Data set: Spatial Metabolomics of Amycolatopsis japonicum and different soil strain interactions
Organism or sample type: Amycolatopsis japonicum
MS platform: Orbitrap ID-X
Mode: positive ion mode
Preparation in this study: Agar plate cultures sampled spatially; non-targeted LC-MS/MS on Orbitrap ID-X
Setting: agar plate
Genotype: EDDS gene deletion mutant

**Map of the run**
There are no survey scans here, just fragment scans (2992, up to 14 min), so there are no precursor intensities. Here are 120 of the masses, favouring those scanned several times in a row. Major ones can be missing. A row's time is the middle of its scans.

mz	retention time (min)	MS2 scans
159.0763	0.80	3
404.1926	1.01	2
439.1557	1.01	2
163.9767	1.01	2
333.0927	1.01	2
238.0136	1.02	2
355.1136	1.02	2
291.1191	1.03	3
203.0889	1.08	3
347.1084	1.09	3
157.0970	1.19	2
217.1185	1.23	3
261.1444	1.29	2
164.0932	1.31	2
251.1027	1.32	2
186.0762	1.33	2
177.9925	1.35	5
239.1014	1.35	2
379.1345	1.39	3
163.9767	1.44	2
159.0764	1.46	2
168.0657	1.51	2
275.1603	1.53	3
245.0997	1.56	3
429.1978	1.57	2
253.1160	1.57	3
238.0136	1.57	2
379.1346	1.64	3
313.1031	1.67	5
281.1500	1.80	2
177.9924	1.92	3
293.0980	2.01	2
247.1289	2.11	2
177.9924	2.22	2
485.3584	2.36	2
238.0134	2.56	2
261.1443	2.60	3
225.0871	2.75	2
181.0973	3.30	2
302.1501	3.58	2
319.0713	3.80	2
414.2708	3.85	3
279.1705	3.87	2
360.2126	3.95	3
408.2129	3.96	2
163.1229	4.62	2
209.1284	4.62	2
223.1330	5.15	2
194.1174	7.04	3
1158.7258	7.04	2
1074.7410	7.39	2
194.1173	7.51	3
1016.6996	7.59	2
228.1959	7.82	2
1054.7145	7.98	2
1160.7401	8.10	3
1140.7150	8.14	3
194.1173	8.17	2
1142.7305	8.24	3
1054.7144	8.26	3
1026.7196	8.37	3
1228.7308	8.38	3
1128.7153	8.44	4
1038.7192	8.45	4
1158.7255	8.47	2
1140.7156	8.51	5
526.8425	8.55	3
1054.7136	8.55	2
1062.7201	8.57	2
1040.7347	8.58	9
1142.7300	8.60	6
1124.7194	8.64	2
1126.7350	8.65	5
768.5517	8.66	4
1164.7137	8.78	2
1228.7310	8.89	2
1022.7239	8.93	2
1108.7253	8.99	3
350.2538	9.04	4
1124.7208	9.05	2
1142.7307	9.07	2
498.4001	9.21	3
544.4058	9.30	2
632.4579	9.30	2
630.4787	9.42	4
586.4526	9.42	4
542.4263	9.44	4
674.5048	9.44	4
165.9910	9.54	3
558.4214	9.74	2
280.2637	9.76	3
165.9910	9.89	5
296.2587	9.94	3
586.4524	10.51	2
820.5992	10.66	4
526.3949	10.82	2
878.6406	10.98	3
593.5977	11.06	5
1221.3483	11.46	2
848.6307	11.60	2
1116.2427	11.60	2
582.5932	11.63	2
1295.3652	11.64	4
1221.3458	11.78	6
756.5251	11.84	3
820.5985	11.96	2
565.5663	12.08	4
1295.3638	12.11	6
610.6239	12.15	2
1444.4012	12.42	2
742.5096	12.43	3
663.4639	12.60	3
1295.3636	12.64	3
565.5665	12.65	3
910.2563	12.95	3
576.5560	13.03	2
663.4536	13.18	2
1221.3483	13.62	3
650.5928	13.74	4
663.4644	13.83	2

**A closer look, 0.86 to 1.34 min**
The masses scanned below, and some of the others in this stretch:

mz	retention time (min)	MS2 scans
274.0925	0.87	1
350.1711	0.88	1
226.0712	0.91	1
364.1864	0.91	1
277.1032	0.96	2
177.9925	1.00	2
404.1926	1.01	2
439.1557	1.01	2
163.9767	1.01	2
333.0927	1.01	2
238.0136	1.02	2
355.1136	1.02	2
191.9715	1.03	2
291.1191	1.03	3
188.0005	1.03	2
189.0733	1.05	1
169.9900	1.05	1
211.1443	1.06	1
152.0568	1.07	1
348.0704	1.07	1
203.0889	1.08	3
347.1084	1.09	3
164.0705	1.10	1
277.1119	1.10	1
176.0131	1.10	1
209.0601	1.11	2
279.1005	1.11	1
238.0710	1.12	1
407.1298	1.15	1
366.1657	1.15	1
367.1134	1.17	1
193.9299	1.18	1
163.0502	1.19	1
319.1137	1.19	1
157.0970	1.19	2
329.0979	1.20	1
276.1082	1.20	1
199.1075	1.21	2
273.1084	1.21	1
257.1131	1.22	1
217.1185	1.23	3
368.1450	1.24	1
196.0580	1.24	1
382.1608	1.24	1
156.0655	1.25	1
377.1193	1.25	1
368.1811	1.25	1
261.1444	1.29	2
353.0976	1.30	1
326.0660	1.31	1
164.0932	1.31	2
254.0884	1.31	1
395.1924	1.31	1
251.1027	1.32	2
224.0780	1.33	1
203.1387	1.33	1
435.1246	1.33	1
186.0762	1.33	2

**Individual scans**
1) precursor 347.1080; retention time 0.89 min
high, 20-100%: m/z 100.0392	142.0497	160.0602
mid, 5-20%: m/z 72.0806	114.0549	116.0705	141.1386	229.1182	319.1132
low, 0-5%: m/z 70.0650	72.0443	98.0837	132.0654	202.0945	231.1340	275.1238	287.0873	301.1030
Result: Ion formula probably C13H19N2O9+.
Fragment ions: 72.0806 C4H10N+; 100.0392 C4H6NO2+; 114.0549 C5H8NO2+; 116.0705 C5H10NO2+; 132.0654 C5H10NO3+; 142.0497 C6H8NO3+; 160.0602 C6H10NO4+; 229.1182 C10H17N2O4+; 319.1132 C12H19N2O8+ (loss of CO)

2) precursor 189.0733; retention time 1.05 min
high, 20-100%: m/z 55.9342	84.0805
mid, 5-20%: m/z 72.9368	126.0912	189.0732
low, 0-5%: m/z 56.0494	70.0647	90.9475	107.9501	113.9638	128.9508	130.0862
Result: Low-mass fragments fit 84.0805 C5H10N+.

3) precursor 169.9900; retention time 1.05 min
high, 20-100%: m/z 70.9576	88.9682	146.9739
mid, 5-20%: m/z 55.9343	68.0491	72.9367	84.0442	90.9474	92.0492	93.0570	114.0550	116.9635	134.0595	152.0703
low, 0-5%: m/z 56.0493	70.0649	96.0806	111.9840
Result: Unassigned.

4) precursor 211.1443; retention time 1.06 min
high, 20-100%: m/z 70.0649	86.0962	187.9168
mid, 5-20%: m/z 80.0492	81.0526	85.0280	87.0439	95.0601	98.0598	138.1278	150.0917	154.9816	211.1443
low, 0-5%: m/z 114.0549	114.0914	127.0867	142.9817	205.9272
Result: [M+H]+ of C11H18N2O2. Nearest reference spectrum Cyclo(proline-leucine), CC(C)CC1NC(=O)C2CCCN2C1=O; the fit is partial, so an isomer is as likely.
Fragment ions: 70.0649 C4H8N+; 86.0962 C5H12N+; 98.0598 C5H8NO+; 114.0914 C6H12NO+ (loss of C5H7NO); 127.0867 C6H11N2O+ (loss of C5H8O); 138.1278 C9H16N+ (loss of C2H3NO2); 211.1443 C11H19N2O2+ (precursor)

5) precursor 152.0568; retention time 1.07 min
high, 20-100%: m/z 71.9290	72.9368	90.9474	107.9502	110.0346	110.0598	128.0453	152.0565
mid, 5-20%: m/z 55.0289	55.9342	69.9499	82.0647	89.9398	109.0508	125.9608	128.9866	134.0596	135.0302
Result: Ion formula C5H6N5O+; adduct and structure open.

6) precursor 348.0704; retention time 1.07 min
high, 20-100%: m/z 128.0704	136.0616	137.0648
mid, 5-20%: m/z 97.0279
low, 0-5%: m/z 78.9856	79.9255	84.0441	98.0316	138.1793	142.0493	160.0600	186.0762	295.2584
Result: Likely adenosine 5'-monophosphate, Nc1ncnc2c1ncn2C1OC(COP(=O)(O)O)C(O)C1O or a close isomer (C10H14N5O7P, [M+H]+). Class: Purine nucleotides.
Fragment ions: 84.0441 C4H6NO+; 97.0279 C5H5O2+; 128.0704 C6H10NO2+; 136.0616 C5H6N5+; 160.0600 C6H10NO4+
Candidates for C10H14N5O7P [M+H]+, with the chance of each: adenosine 5'-monophosphate, Nc1ncnc2c1ncn2C1OC(COP(=O)(O)O)C(O)C1O (0.26); 2'-Adenylic acid, Nc1ncnc2c1ncn2C1OC(CO)C(O)C1OP(=O)(O)O (0.08); 3'-AMP, Nc1ncnc2c1ncn2C1OC(CO)C(OP(=O)(O)O)C1O (0.04); Alpha-adenosine monophosphate, Nc1ncnc2ncn(C3OC(COP(=O)(O)O)C(O)C3O)c12 (0.03); 7-(5-O-phosphono-ribofuranosyl)-7H-purin-2-amine, N=c1nc2ncn(C3OC(COP(=O)(O)O)C(O)C3O)c2c[nH]1 (0.03); not listed (0.56)

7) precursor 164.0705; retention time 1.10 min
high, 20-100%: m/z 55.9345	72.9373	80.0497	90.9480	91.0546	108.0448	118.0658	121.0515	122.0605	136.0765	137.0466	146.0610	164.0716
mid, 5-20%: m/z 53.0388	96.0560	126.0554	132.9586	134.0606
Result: Ion formula C9H10NO2+; adduct and structure open. May be an in-source fragment.
Fragment ions: 53.0388 C4H5+; 80.0497 C5H6N+ (loss of C4H4O2); 91.0546 C7H7+ (loss of C2H3NO2); 108.0448 C6H6NO+ (loss of C3H4O); 118.0658 C8H8N+ (loss of CH2O2); 121.0515 C7H7NO+•; 122.0605 C7H8NO+ (loss of C2H2O); 126.0554 C6H8NO2+ (loss of C3H2); 134.0606 C8H8NO+ (loss of CH2O); 137.0466 C7H7NO2+•; 164.0716 C9H10NO2+ (precursor)

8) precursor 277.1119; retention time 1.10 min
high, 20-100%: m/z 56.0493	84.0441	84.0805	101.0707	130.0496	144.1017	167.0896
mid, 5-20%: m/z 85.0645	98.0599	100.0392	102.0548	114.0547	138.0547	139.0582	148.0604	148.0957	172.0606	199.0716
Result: Ion formula probably C11H18NO7+. The selected precursor is its M+1 isotope peak.

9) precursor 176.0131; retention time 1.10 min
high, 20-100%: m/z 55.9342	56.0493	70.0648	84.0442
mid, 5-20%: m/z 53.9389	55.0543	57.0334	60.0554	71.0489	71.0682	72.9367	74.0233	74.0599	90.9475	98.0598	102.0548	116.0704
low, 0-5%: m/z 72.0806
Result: Low-mass fragments fit 84.0442 C4H6NO+, 74.0233 C2H4NO2+, 57.0334 C3H5O+, 56.0493 C3H6N+.

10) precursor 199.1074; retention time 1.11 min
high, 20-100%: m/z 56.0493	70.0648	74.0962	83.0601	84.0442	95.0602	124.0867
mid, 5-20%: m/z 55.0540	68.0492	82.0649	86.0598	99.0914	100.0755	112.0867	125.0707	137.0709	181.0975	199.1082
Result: Ion formula C9H15N2O3+; adduct and structure open. A better scan would help confirm this.
Fragment ions: 55.0540 C4H7+; 56.0493 C3H6N+; 68.0492 C4H6N+; 70.0648 C4H8N+; 74.0962 C4H12N+; 82.0649 C5H8N+; 83.0601 C4H7N2+; 84.0442 C4H6NO+; 86.0598 C4H8NO+; 95.0602 C5H7N2+; 99.0914 C5H11N2+; 100.0755 C5H10NO+ (loss of C4H5NO2); 125.0707 C6H9N2O+ (loss of C3H6O2); 137.0709 C7H9N2O+ (loss of C2H6O2); 181.0975 C9H13N2O2+ (loss of H2O); 199.1082 C9H15N2O3+ (precursor)

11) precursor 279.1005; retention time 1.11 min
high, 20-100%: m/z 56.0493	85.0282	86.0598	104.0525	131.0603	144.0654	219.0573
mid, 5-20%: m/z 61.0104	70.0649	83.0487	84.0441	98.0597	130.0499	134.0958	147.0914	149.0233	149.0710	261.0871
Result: Ranked ion formulas (unconfirmed): C13H16ClN4O+, score 0.27. Low-mass fragments fit 147.0914 C9H11N2+, 144.0654 C6H10NO3+, 134.0958 C9H12N+, 131.0603 C8H7N2+, 130.0499 C5H8NO3+, 98.0597 C5H8NO+, 86.0598 C4H8NO+, 85.0282 C4H5O2+, 84.0441 C4H6NO+, 83.0487 C5H7O+, 70.0649 C4H8N+, 56.0493 C3H6N+.

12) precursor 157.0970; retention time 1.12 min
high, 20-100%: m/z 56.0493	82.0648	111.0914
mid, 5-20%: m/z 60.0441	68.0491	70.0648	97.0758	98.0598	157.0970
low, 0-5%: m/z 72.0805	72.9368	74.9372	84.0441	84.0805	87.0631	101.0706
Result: Likely formula C7H12N2O2 ([M+H]+, ion C7H13N2O2+).
Fragment ions: 56.0493 C3H6N+; 60.0441 C2H6NO+ (loss of C5H7NO); 68.0491 C4H6N+ (loss of C3H7NO2); 70.0648 C4H8N+ (loss of C3H5NO2); 82.0648 C5H8N+ (loss of C2H5NO2); 84.0805 C5H10N+ (loss of C2H3NO2); 97.0758 C5H9N2+ (loss of C2H4O2); 98.0598 C5H8NO+ (loss of C2H5NO); 111.0914 C6H11N2+ (loss of CH2O2); 157.0970 C7H13N2O2+ (precursor)

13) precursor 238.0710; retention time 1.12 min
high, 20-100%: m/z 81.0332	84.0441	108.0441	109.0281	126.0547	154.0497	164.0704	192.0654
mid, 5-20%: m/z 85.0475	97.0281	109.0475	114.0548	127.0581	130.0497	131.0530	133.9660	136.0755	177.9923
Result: Likely formula C11H11NO5 ([M+H]+, ion C11H12NO5+).
Fragment ions: 81.0332 C5H5O+; 84.0441 C4H6NO+; 97.0281 C5H5O2+; 108.0441 C6H6NO+; 109.0281 C6H5O2+; 114.0548 C5H8NO2+; 126.0547 C6H8NO2+; 130.0497 C5H8NO3+; 136.0755 C8H10NO+; 154.0497 C7H8NO3+ (loss of C4H4O2); 164.0704 C9H10NO2+ (loss of C2H2O3); 192.0654 C10H10NO3+ (loss of CH2O2)
Candidates for C11H11NO5 [M+H]+, with the chance of each: O=C(CN1C(=O)CCC1C(=O)O)c1ccco1 (0.38); not listed (0.62)

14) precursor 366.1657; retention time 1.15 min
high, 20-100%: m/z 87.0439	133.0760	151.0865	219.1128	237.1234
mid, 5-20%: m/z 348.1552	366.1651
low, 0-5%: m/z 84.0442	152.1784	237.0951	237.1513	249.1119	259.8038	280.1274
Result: Best formula C17H23N3O6 as [M+H]+; not identified further.
Fragment ions: 87.0439 C4H7O2+; 133.0760 C8H9N2+; 151.0865 C8H11N2O+; 219.1128 C12H15N2O2+; 237.1234 C12H17N2O3+; 280.1274 C13H18N3O4+ (loss of C4H6O2); 348.1552 C17H22N3O5+ (loss of H2O); 366.1651 C17H24N3O6+ (precursor)

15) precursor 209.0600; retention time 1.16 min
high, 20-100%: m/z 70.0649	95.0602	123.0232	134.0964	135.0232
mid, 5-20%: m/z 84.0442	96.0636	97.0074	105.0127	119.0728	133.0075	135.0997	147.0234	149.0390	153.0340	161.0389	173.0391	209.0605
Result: Low-mass fragments fit 134.0964 C9H12N+, 95.0602 C5H7N2+, 84.0442 C4H6NO+, 70.0649 C4H8N+.

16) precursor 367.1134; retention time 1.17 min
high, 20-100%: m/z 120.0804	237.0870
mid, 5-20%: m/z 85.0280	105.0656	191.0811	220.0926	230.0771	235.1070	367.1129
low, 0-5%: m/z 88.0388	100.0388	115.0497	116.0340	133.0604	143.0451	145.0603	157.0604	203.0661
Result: Ranked ion formulas (unconfirmed): C16H19N2O8+, score 0.78. The first would be C16H18N2O8 as [M+H]+. If C16H19N2O8+: assigned ions: 237.0870 C11H13N2O4+, 235.1070 C12H15N2O3+, 191.0811 C10H11N2O2+, 133.0604 C4H9N2O3+, 120.0804 C8H10N+, 105.0656 C3H9N2O2+, 85.0280 C4H5O2+.

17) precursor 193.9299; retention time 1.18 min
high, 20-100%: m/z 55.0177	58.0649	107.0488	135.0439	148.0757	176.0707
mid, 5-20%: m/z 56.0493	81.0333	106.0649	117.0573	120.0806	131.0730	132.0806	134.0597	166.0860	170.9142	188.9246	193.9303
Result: Unknown.

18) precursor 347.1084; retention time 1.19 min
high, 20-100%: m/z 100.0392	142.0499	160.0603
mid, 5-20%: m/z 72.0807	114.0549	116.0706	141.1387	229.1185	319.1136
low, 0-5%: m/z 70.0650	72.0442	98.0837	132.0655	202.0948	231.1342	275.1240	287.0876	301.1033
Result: Ion formula probably C13H19N2O9+.
Fragment ions: 72.0807 C4H10N+; 100.0392 C4H6NO2+; 114.0549 C5H8NO2+; 116.0706 C5H10NO2+; 142.0499 C6H8NO3+; 160.0603 C6H10NO4+; 229.1185 C10H17N2O4+; 319.1136 C12H19N2O8+ (loss of CO)

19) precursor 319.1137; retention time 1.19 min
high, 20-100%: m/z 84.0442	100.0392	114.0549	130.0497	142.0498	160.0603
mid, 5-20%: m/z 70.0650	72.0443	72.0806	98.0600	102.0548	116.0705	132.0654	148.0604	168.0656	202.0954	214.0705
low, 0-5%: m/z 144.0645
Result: Ion formula C12H19N2O8+; adduct and structure open.
Fragment ions: 70.0650 C4H8N+; 72.0443 C3H6NO+; 72.0806 C4H10N+; 84.0442 C4H6NO+; 98.0600 C5H8NO+; 100.0392 C4H6NO2+; 102.0548 C4H8NO2+; 114.0549 C5H8NO2+; 116.0705 C5H10NO2+; 130.0497 C5H8NO3+; 132.0654 C5H10NO3+; 142.0498 C6H8NO3+; 144.0645 C6H10NO3+; 148.0604 C5H10NO4+; 160.0603 C6H10NO4+; 168.0656 C8H10NO3+; 214.0705 C9H12NO5+

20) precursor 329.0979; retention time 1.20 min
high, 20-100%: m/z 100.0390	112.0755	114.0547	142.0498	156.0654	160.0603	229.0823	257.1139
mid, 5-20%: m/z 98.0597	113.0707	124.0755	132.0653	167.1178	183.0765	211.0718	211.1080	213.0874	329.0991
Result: Ion formula probably C13H17N2O8+.
Fragment ions: 98.0597 C5H8NO+; 100.0390 C4H6NO2+; 112.0755 C6H10NO+; 113.0707 C5H9N2O+; 114.0547 C5H8NO2+; 124.0755 C7H10NO+; 132.0653 C5H10NO3+; 142.0498 C6H8NO3+; 156.0654 C7H10NO3+; 160.0603 C6H10NO4+; 167.1178 C9H15N2O+; 183.0765 C8H11N2O3+; 211.0718 C9H11N2O4+; 211.1080 C10H15N2O3+; 213.0874 C9H13N2O4+; 229.0823 C9H13N2O5+; 329.0991 C13H17N2O8+ (precursor)
Candidates, with the chance of each: O=C(O)CCC(C(=O)O)N(CCN(CC(=O)O)CC(=O)O)CC(=O)O as [M+H-2H2O]+ (0.26); CC=C1NC(=O)COC(=O)CNC(=O)COC(=O)C(C)OC1=O as [M+H]+ (in silico) (0.04); not listed (0.70)

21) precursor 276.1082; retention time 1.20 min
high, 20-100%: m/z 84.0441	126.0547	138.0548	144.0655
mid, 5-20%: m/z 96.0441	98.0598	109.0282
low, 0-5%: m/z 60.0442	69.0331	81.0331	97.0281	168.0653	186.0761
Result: Ion formula C11H18NO7+; adduct and structure open. Class: Organooxygen compounds.
Fragment ions: 84.0441 C4H6NO+; 96.0441 C5H6NO+; 97.0281 C5H5O2+; 98.0598 C5H8NO+; 109.0282 C6H5O2+; 126.0547 C6H8NO2+; 138.0548 C7H8NO2+; 144.0655 C6H10NO3+

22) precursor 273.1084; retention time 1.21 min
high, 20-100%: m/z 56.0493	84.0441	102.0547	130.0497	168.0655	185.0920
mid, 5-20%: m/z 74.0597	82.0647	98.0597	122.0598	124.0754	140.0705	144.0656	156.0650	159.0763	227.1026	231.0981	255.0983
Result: Ion formula C11H17N2O6+; adduct and structure open. Class: Carboxylic acids and derivatives.
Fragment ions: 56.0493 C3H6N+; 74.0597 C3H8NO+; 82.0647 C5H8N+; 84.0441 C4H6NO+; 98.0597 C5H8NO+; 102.0547 C4H8NO2+; 122.0598 C7H8NO+; 124.0754 C7H10NO+; 130.0497 C5H8NO3+; 140.0705 C7H10NO2+; 144.0656 C6H10NO3+; 156.0650 C7H10NO3+; 159.0763 C6H11N2O3+; 168.0655 C8H10NO3+; 185.0920 C8H13N2O3+ (loss of C3H4O3); 227.1026 C10H15N2O4+ (loss of CH2O2)

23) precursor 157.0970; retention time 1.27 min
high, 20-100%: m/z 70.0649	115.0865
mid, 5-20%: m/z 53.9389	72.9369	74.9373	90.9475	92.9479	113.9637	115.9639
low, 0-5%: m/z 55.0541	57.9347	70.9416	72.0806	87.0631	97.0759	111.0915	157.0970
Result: Likely formula C7H12N2O2 ([M+H]+, ion C7H13N2O2+).
Fragment ions: 70.0649 C4H8N+ (loss of C3H5NO2); 72.0806 C4H10N+ (loss of C3H3NO2); 97.0759 C5H9N2+ (loss of C2H4O2); 115.0865 C5H11N2O+ (loss of C2H2O); 157.0970 C7H13N2O2+ (precursor)

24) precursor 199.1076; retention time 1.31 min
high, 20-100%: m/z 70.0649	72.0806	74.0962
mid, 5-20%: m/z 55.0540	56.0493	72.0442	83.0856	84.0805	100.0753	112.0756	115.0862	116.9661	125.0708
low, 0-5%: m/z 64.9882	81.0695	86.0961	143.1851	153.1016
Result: Ion formula C9H15N2O3+; adduct and structure open.
Fragment ions: 55.0540 C4H7+; 56.0493 C3H6N+; 70.0649 C4H8N+; 72.0442 C3H6NO+; 72.0806 C4H10N+; 74.0962 C4H12N+; 81.0695 C6H9+; 83.0856 C6H11+; 84.0805 C5H10N+; 86.0961 C5H12N+; 100.0753 C5H10NO+ (loss of C4H5NO2); 112.0756 C6H10NO+ (loss of C3H5NO2); 115.0862 C5H11N2O+ (loss of C4H4O2); 125.0708 C6H9N2O+ (loss of C3H6O2); 153.1016 C8H13N2O+ (loss of CH2O2)

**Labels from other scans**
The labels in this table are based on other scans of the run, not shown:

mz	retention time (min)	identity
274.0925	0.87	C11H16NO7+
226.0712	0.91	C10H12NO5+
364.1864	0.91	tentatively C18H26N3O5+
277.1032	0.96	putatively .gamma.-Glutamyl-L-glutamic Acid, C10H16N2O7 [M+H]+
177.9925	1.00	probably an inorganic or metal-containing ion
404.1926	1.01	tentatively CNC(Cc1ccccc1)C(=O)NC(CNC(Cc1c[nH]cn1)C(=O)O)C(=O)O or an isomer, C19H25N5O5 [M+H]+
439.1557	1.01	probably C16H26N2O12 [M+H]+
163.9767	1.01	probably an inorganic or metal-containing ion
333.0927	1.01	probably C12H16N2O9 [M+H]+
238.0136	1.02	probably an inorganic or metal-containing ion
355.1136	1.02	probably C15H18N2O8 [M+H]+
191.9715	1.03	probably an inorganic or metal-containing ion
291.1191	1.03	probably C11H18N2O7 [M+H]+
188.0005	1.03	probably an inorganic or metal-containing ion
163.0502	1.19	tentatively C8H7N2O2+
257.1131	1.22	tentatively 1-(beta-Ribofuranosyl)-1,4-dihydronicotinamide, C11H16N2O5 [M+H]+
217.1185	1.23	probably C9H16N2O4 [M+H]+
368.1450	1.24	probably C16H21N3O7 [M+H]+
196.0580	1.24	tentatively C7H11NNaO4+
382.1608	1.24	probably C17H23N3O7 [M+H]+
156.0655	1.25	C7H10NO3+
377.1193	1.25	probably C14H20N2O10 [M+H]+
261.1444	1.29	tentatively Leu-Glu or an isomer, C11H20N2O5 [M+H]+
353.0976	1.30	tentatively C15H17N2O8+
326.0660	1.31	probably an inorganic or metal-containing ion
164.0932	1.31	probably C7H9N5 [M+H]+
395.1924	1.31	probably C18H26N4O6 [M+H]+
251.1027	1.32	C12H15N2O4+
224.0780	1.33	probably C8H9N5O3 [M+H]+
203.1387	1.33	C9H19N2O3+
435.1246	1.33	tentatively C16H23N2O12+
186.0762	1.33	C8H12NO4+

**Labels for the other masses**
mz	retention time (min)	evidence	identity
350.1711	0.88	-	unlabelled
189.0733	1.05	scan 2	unlabelled
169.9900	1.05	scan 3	unlabelled
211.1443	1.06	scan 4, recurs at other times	tentatively Cyclo(proline-leucine) or an isomer, C11H18N2O2 [M+H]+ (perhaps background, or a peak's tail)
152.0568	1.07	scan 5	probably C5H6N5O+
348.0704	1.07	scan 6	likely adenosine 5'-monophosphate or an isomer, C10H14N5O7P [M+H]+
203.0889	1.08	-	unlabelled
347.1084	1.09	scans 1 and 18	tentatively C13H19N2O9+
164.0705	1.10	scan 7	C9H10NO2+
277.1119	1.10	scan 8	perhaps an isotope peak of C11H18NO7+
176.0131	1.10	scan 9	unlabelled
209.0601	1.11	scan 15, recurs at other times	unlabelled (perhaps background, or a peak's tail)
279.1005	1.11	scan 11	unlabelled
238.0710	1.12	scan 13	probably C11H11NO5 [M+H]+
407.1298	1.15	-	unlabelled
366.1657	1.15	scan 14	probably C17H23N3O6 [M+H]+
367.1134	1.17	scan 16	unlabelled
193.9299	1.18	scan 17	unlabelled
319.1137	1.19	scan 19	C12H19N2O8+
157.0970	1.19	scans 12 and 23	probably C7H12N2O2 [M+H]+
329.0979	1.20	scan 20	tentatively C13H17N2O8+
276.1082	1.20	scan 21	C11H18NO7+
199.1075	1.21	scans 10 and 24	probably C9H15N2O3+
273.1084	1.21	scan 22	C11H17N2O6+
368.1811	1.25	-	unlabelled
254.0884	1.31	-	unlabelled